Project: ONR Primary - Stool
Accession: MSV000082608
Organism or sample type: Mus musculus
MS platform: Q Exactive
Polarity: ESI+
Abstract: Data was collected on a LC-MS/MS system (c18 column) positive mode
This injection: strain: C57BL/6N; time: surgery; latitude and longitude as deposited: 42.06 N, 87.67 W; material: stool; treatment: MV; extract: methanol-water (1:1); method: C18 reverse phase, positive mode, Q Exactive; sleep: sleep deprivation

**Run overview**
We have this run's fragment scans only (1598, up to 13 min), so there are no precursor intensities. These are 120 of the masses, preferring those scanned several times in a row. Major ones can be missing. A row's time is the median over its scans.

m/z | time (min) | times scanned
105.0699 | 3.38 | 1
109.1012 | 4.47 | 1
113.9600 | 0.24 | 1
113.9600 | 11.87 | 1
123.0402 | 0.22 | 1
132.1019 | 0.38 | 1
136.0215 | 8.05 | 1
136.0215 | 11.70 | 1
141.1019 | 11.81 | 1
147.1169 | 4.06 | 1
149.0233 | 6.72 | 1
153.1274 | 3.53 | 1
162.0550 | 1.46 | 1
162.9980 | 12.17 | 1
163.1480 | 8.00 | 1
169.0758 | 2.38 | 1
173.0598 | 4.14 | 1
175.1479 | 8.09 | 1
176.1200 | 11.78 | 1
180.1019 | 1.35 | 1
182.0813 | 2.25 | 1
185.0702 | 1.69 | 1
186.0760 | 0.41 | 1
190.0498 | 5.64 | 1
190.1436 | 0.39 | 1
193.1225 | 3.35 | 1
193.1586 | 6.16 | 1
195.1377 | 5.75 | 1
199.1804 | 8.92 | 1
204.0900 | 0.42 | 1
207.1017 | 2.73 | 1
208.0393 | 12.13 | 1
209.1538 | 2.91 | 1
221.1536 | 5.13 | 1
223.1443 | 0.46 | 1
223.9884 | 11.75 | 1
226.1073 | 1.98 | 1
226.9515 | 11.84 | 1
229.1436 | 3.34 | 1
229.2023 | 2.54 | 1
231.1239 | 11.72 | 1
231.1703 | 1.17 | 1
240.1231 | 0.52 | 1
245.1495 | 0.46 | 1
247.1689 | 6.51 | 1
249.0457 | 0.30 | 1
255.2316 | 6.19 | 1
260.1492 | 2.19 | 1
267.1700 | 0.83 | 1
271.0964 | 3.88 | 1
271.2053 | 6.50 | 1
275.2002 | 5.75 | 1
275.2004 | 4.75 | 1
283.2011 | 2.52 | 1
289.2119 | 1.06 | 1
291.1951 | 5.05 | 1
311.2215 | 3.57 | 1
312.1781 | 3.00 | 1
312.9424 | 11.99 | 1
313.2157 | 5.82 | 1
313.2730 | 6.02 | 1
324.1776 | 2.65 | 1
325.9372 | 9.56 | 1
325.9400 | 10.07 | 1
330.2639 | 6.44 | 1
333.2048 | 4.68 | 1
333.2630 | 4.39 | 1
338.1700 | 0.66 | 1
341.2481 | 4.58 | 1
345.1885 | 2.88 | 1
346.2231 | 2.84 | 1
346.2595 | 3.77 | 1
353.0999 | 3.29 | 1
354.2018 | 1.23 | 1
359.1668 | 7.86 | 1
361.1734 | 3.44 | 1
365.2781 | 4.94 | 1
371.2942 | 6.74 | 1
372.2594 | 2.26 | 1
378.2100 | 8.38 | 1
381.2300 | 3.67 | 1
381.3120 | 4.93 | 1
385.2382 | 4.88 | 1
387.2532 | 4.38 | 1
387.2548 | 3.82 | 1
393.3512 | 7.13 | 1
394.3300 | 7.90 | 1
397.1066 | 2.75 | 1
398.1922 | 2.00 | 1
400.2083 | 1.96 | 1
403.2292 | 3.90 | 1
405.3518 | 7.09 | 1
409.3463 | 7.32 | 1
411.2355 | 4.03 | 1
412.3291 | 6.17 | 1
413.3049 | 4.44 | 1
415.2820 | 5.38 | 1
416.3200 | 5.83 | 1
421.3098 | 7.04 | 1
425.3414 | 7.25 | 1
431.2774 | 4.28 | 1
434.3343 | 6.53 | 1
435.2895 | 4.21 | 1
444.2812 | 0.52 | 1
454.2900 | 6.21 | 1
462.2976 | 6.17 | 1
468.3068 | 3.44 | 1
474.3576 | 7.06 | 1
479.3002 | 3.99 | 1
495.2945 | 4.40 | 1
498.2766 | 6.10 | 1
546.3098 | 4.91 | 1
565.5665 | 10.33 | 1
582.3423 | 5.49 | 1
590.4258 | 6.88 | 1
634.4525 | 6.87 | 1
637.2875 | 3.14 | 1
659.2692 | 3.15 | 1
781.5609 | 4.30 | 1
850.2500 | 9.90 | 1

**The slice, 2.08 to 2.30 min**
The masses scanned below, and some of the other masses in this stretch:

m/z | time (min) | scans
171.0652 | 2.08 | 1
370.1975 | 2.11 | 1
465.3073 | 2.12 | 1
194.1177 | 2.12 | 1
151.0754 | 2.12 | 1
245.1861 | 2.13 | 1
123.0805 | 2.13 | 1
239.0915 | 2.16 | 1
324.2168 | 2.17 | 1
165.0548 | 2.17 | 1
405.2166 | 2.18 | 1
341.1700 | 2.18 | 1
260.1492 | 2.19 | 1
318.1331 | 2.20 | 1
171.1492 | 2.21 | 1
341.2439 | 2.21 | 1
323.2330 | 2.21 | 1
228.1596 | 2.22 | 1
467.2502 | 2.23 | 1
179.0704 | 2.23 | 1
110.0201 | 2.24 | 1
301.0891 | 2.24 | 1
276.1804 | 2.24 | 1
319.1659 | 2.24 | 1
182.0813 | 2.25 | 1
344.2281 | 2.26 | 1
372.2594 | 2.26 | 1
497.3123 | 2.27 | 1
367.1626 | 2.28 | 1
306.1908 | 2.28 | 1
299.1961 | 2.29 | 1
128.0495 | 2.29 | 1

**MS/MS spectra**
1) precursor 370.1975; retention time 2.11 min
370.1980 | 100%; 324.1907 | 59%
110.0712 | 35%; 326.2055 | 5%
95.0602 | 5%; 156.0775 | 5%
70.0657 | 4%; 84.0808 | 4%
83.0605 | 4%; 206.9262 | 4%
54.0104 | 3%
Ion C17H28N3O6+, likely [M+H]+ of C17H27N3O6; structure open. Estimated probability 0.88. Likely class: Carboxylic acids and derivatives.
Ranked candidates for C17H27N3O6 [M+H]+: O=C(O)CCCCCCCCC(O)C(=O)NC(Cc1cnc[nH]1)C(=O)O (in silico) (0.09); O=C(O)CCCCCCCC(O)CC(=O)NC(Cc1cnc[nH]1)C(=O)O (in silico) (0.05); something else (0.86)
Peak formulas, by exact mass: m/z 370.1980 C17H28N3O6+ precursor; m/z 324.1907 C16H26N3O4+ (loss of CH2O2); m/z 156.0775 C6H10N3O2+; m/z 110.0712 C5H8N3+; m/z 95.0602 C5H7N2+; m/z 84.0808 C5H10N+; m/z 83.0605 C4H7N2+; m/z 70.0657 C4H8N+

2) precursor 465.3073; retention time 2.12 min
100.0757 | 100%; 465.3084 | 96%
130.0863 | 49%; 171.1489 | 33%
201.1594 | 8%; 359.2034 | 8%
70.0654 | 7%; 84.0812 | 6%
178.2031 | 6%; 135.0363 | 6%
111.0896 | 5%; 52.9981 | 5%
Ion C24H41N4O5+, likely [M+H]+ of C24H40N4O5; structure open. This scan alone may not settle the call. Estimated probability 0.71.
Peak formulas, by exact mass: m/z 465.3084 C24H41N4O5+ precursor; m/z 201.1594 C10H21N2O2+; m/z 171.1489 C9H19N2O+; m/z 130.0863 C6H12NO2+; m/z 100.0757 C5H10NO+; m/z 84.0812 C5H10N+; m/z 70.0654 C4H8N+

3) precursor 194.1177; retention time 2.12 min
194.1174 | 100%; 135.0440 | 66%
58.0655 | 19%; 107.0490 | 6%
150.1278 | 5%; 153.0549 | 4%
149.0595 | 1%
Tentatively (4-carboxyphenyl)methyl-trimethylazanium, C[N+](C)(C)Cc1ccc(C(=O)O)cc1 or a related isomer (C11H16NO2, [M]+). Estimated probability 0.52.
Ranked candidates for C11H16NO2 [M]+: (4-carboxyphenyl)methyl-trimethylazanium, C[N+](C)(C)Cc1ccc(C(=O)O)cc1 (0.49); (3-carboxyphenyl)methyl-trimethylazanium, C[N+](C)(C)Cc1cccc(C(=O)O)c1 (0.06); something else (0.45)
Peak formulas, by exact mass: m/z 194.1174 C11H16NO2+ precursor; m/z 150.1278 C10H16N+ (loss of CO2); m/z 135.0440 C8H7O2+ (loss of C3H9N); m/z 107.0490 C7H7O+ (loss of C4H9NO); m/z 58.0655 C3H8N+ (loss of C8H8O2)

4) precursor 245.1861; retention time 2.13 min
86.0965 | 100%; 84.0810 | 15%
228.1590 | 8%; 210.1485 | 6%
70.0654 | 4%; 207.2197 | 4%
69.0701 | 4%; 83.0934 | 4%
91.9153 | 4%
Tentatively H-Leu-Ile-OH, CCC(C)C(NC(=O)C(N)CC(C)C)C(=O)O or a related isomer (C12H24N2O3, [M+H]+). Estimated probability 0.55. Likely class: Carboxylic acids and derivatives.
Peak formulas, by exact mass: m/z 228.1590 C12H22NO3+ (loss of NH3); m/z 210.1485 C12H20NO2+ (loss of H2O + NH3); m/z 86.0965 C5H12N+ (loss of C7H13NO3); m/z 84.0810 C5H10N+ (loss of C7H15NO3); m/z 70.0654 C4H8N+ (loss of C8H17NO3)

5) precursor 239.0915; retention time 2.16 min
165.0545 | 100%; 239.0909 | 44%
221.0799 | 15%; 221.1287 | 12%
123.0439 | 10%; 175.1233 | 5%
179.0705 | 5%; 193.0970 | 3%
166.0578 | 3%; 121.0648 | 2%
Ion C12H15O5+, likely [M+H]+ of C12H14O5; structure open. This scan alone may not settle the call. Estimated probability 0.71.
Peak formulas, by exact mass: m/z 239.0909 C12H15O5+ precursor; m/z 221.0799 C12H13O4+ (loss of H2O); m/z 179.0705 C10H11O3+ (loss of C2H4O2); m/z 165.0545 C9H9O3+ (loss of C3H6O2); m/z 123.0439 C7H7O2+ (loss of C5H8O3)

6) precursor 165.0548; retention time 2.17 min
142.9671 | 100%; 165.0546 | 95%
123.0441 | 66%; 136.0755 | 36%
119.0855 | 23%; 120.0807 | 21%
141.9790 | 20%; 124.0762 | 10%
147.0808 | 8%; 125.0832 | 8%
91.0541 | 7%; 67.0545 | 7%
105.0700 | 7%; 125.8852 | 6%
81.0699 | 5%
Mass differences fit C2H2O to 123.0441. Low-mass fragments fit 123.0441 C7H7O2+, 105.0700 C8H9+, 91.0541 C7H7+, 67.0545 C5H7+. No formula scored well. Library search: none.

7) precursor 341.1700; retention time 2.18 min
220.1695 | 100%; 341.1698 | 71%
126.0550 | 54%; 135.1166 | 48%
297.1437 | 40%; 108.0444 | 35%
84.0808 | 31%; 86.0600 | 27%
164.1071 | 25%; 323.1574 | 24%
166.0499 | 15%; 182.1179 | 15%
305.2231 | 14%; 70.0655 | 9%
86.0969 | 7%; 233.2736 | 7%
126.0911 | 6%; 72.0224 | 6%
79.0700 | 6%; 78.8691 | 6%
Best ion formula, uncertain: C16H25N2O6+. This scan alone may not settle the call. Estimated probability 0.75.
Peak formulas, by exact mass: m/z 341.1698 C16H25N2O6+ precursor; m/z 297.1437 C14H21N2O5+ (loss of C2H4O); m/z 220.1695 C14H22NO+ (loss of C2H3NO5); m/z 182.1179 C10H16NO2+ (loss of C6H9NO4); m/z 166.0499 C8H8NO3+ (loss of C8H17NO3); m/z 164.1071 C10H14NO+ (loss of C6H11NO5); m/z 135.1166 C10H15+; m/z 126.0911 C7H12NO+; m/z 126.0550 C6H8NO2+; m/z 108.0444 C6H6NO+; m/z 86.0969 C5H12N+; m/z 86.0600 C4H8NO+; m/z 84.0808 C5H10N+; m/z 70.0655 C4H8N+

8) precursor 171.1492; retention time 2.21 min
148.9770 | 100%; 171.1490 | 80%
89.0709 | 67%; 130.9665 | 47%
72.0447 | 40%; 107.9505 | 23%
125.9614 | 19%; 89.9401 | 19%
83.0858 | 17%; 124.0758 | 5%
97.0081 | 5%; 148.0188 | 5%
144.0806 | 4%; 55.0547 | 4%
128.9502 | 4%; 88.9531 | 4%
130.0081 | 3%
Best ion formula, uncertain: C9H19N2O+.

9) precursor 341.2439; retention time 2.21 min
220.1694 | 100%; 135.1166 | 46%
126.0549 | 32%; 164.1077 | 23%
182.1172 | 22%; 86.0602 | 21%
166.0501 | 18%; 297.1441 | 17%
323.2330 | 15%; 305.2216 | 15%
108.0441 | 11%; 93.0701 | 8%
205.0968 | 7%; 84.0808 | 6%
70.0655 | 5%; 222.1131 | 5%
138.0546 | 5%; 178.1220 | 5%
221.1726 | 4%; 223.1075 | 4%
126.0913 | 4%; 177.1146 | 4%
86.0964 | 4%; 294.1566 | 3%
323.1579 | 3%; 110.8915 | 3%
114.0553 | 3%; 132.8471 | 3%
Ion formula C18H33N2O4+; adduct and structure open. Estimated probability 0.95.
Peak formulas, by exact mass: m/z 323.2330 C18H31N2O3+ (loss of H2O); m/z 305.2216 C18H29N2O2+ (loss of 2 H2O); m/z 220.1694 C14H22NO+ (loss of C4H11NO3); m/z 182.1172 C10H16NO2+ (loss of C8H17NO2); m/z 178.1220 C11H16NO+ (loss of C7H17NO3); m/z 166.0501 C8H8NO3+; m/z 164.1077 C10H14NO+ (loss of C8H19NO3); m/z 138.0546 C7H8NO2+; m/z 135.1166 C10H15+; m/z 126.0549 C6H8NO2+; m/z 108.0441 C6H6NO+; m/z 93.0701 C7H9+; m/z 86.0602 C4H8NO+; m/z 84.0808 C5H10N+; m/z 70.0655 C4H8N+

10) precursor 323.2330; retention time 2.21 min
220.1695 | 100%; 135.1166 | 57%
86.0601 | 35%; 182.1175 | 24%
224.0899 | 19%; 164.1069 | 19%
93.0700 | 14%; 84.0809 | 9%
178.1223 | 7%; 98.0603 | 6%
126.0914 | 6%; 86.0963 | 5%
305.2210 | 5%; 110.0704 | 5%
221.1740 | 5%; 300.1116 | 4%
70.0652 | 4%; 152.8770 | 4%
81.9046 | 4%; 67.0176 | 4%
Ion formula C18H31N2O3+; adduct and structure open. Another ion of the same compound would help confirm this. Estimated probability 0.93.
Peak formulas, by exact mass: m/z 220.1695 C14H22NO+ (loss of C4H9NO2); m/z 182.1175 C10H16NO2+ (loss of C8H15NO); m/z 178.1223 C11H16NO+ (loss of C7H15NO2); m/z 164.1069 C10H14NO+ (loss of C8H17NO2); m/z 135.1166 C10H15+ (loss of C8H16N2O3); m/z 126.0914 C7H12NO+ (loss of C11H19NO2); m/z 98.0603 C5H8NO+; m/z 93.0700 C7H9+; m/z 86.0963 C5H12N+; m/z 86.0601 C4H8NO+; m/z 84.0809 C5H10N+; m/z 70.0652 C4H8N+

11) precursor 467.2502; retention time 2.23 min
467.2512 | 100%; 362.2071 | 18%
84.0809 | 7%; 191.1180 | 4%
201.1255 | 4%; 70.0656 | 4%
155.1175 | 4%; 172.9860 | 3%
Ion C22H35N4O7+, likely [M+H]+ of C22H34N4O7; structure open. This scan alone may not settle the call. Estimated probability 0.71.
Peak formulas, by exact mass: m/z 467.2512 C22H35N4O7+ precursor; m/z 362.2071 C19H28N3O4+ (loss of C3H7NO3); m/z 201.1255 C12H15N3+•; m/z 191.1180 C11H15N2O+; m/z 155.1175 C8H15N2O+; m/z 84.0809 C5H10N+; m/z 70.0656 C4H8N+

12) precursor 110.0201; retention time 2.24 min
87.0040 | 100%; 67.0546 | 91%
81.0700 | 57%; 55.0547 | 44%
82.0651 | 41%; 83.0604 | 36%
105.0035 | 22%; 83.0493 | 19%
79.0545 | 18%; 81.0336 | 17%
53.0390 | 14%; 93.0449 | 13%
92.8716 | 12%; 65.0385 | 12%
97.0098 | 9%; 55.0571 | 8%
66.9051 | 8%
Likely inorganic or metal-containing ion. This scan alone may not settle the call. Estimated probability 0.89.

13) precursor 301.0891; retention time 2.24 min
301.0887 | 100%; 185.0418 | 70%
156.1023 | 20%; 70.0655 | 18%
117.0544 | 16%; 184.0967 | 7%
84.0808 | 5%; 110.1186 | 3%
Low-mass fragments fit 117.0544 C5H9O3+, 84.0808 C5H10N+, 70.0655 C4H8N+. Possible markers: 70.0655 (proline immonium). No formula scored well. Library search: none.

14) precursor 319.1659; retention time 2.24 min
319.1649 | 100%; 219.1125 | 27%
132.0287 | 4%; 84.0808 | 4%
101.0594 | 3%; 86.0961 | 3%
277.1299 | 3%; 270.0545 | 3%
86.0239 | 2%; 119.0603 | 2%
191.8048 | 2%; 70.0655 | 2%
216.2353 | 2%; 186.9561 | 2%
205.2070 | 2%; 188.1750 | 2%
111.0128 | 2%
Best ion formula, uncertain: C17H23N2O4+. Estimated probability 0.67.
Peak formulas, by exact mass: m/z 319.1649 C17H23N2O4+ precursor; m/z 219.1125 C12H15N2O2+ (loss of C5H8O2); m/z 132.0287 C4H6NO4+ (loss of C13H17N); m/z 119.0603 C7H7N2+; m/z 101.0594 C5H9O2+; m/z 86.0961 C5H12N+; m/z 86.0239 C3H4NO2+; m/z 84.0808 C5H10N+; m/z 70.0655 C4H8N+

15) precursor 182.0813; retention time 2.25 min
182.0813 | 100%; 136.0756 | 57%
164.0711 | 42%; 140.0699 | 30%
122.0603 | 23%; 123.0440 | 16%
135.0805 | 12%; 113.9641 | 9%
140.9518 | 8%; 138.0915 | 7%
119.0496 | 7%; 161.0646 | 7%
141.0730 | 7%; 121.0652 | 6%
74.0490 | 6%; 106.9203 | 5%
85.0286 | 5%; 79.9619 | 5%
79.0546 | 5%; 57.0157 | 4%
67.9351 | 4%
Ion C9H12NO3+, likely [M+H]+ of C9H11NO3; structure open. Estimated probability 0.88.
Peak formulas, by exact mass: m/z 182.0813 C9H12NO3+ precursor; m/z 164.0711 C9H10NO2+ (loss of H2O); m/z 140.0699 C7H10NO2+ (loss of C2H2O); m/z 138.0915 C8H12NO+ (loss of CO2); m/z 136.0756 C8H10NO+ (loss of CH2O2); m/z 123.0440 C7H7O2+ (loss of C2H5NO); m/z 122.0603 C7H8NO+ (loss of C2H4O2); m/z 121.0652 C8H9O+ (loss of CH3NO2); m/z 119.0496 C8H7O+ (loss of CH5NO2); m/z 85.0286 C4H5O2+ (loss of C5H7NO); m/z 79.0546 C6H7+ (loss of C3H5NO3)

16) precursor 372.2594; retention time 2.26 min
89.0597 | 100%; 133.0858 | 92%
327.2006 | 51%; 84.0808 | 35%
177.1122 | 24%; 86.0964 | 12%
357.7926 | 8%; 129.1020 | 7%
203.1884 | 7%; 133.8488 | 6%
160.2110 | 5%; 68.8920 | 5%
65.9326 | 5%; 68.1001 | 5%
Best ion formula, uncertain: C16H38NO8+. Estimated probability 0.87. Likely class: Organooxygen compounds.
Peak formulas, by exact mass: m/z 327.2006 C14H31O8+ (loss of C2H7N); m/z 177.1122 C8H17O4+; m/z 133.0858 C6H13O3+; m/z 89.0597 C4H9O2+

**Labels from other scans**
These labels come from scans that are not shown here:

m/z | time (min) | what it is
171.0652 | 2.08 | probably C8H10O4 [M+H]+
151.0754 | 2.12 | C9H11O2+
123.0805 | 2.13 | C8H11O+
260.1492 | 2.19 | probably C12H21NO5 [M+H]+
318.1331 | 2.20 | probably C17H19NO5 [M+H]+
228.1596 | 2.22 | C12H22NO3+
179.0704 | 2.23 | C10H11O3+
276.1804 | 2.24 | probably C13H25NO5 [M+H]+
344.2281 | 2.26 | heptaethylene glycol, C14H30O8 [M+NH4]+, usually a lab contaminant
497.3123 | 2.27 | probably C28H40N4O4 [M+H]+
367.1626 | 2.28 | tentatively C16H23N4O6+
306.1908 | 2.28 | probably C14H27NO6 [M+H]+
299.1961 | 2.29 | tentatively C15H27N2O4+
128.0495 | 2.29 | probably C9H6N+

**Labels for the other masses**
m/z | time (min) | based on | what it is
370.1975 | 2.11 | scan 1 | probably C17H27N3O6 [M+H]+
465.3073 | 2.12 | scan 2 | probably C24H40N4O5 [M+H]+
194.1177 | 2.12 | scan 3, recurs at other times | tentatively (4-carboxyphenyl)methyl-trimethylazanium or an isomer, C11H16NO2 [M]+, usually a lab contaminant (perhaps background, or a peak's tail)
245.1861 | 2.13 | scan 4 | tentatively H-Leu-Ile-OH or an isomer, C12H24N2O3 [M+H]+
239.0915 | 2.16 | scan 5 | probably C12H14O5 [M+H]+
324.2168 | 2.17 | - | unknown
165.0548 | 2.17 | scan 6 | unknown
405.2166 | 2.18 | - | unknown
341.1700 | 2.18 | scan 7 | tentatively C16H25N2O6+
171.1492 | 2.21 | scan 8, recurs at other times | tentatively C9H19N2O+ (perhaps background, or a peak's tail)
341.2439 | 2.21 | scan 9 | C18H33N2O4+
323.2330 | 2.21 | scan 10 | probably C18H31N2O3+
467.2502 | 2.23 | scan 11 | probably C22H34N4O7 [M+H]+
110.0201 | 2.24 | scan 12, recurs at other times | probably an inorganic or metal-containing ion (perhaps background, or a peak's tail)
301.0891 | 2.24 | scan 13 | unknown
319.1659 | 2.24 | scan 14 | tentatively C17H23N2O4+
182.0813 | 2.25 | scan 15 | probably C9H11NO3 [M+H]+
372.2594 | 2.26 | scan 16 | tentatively C16H38NO8+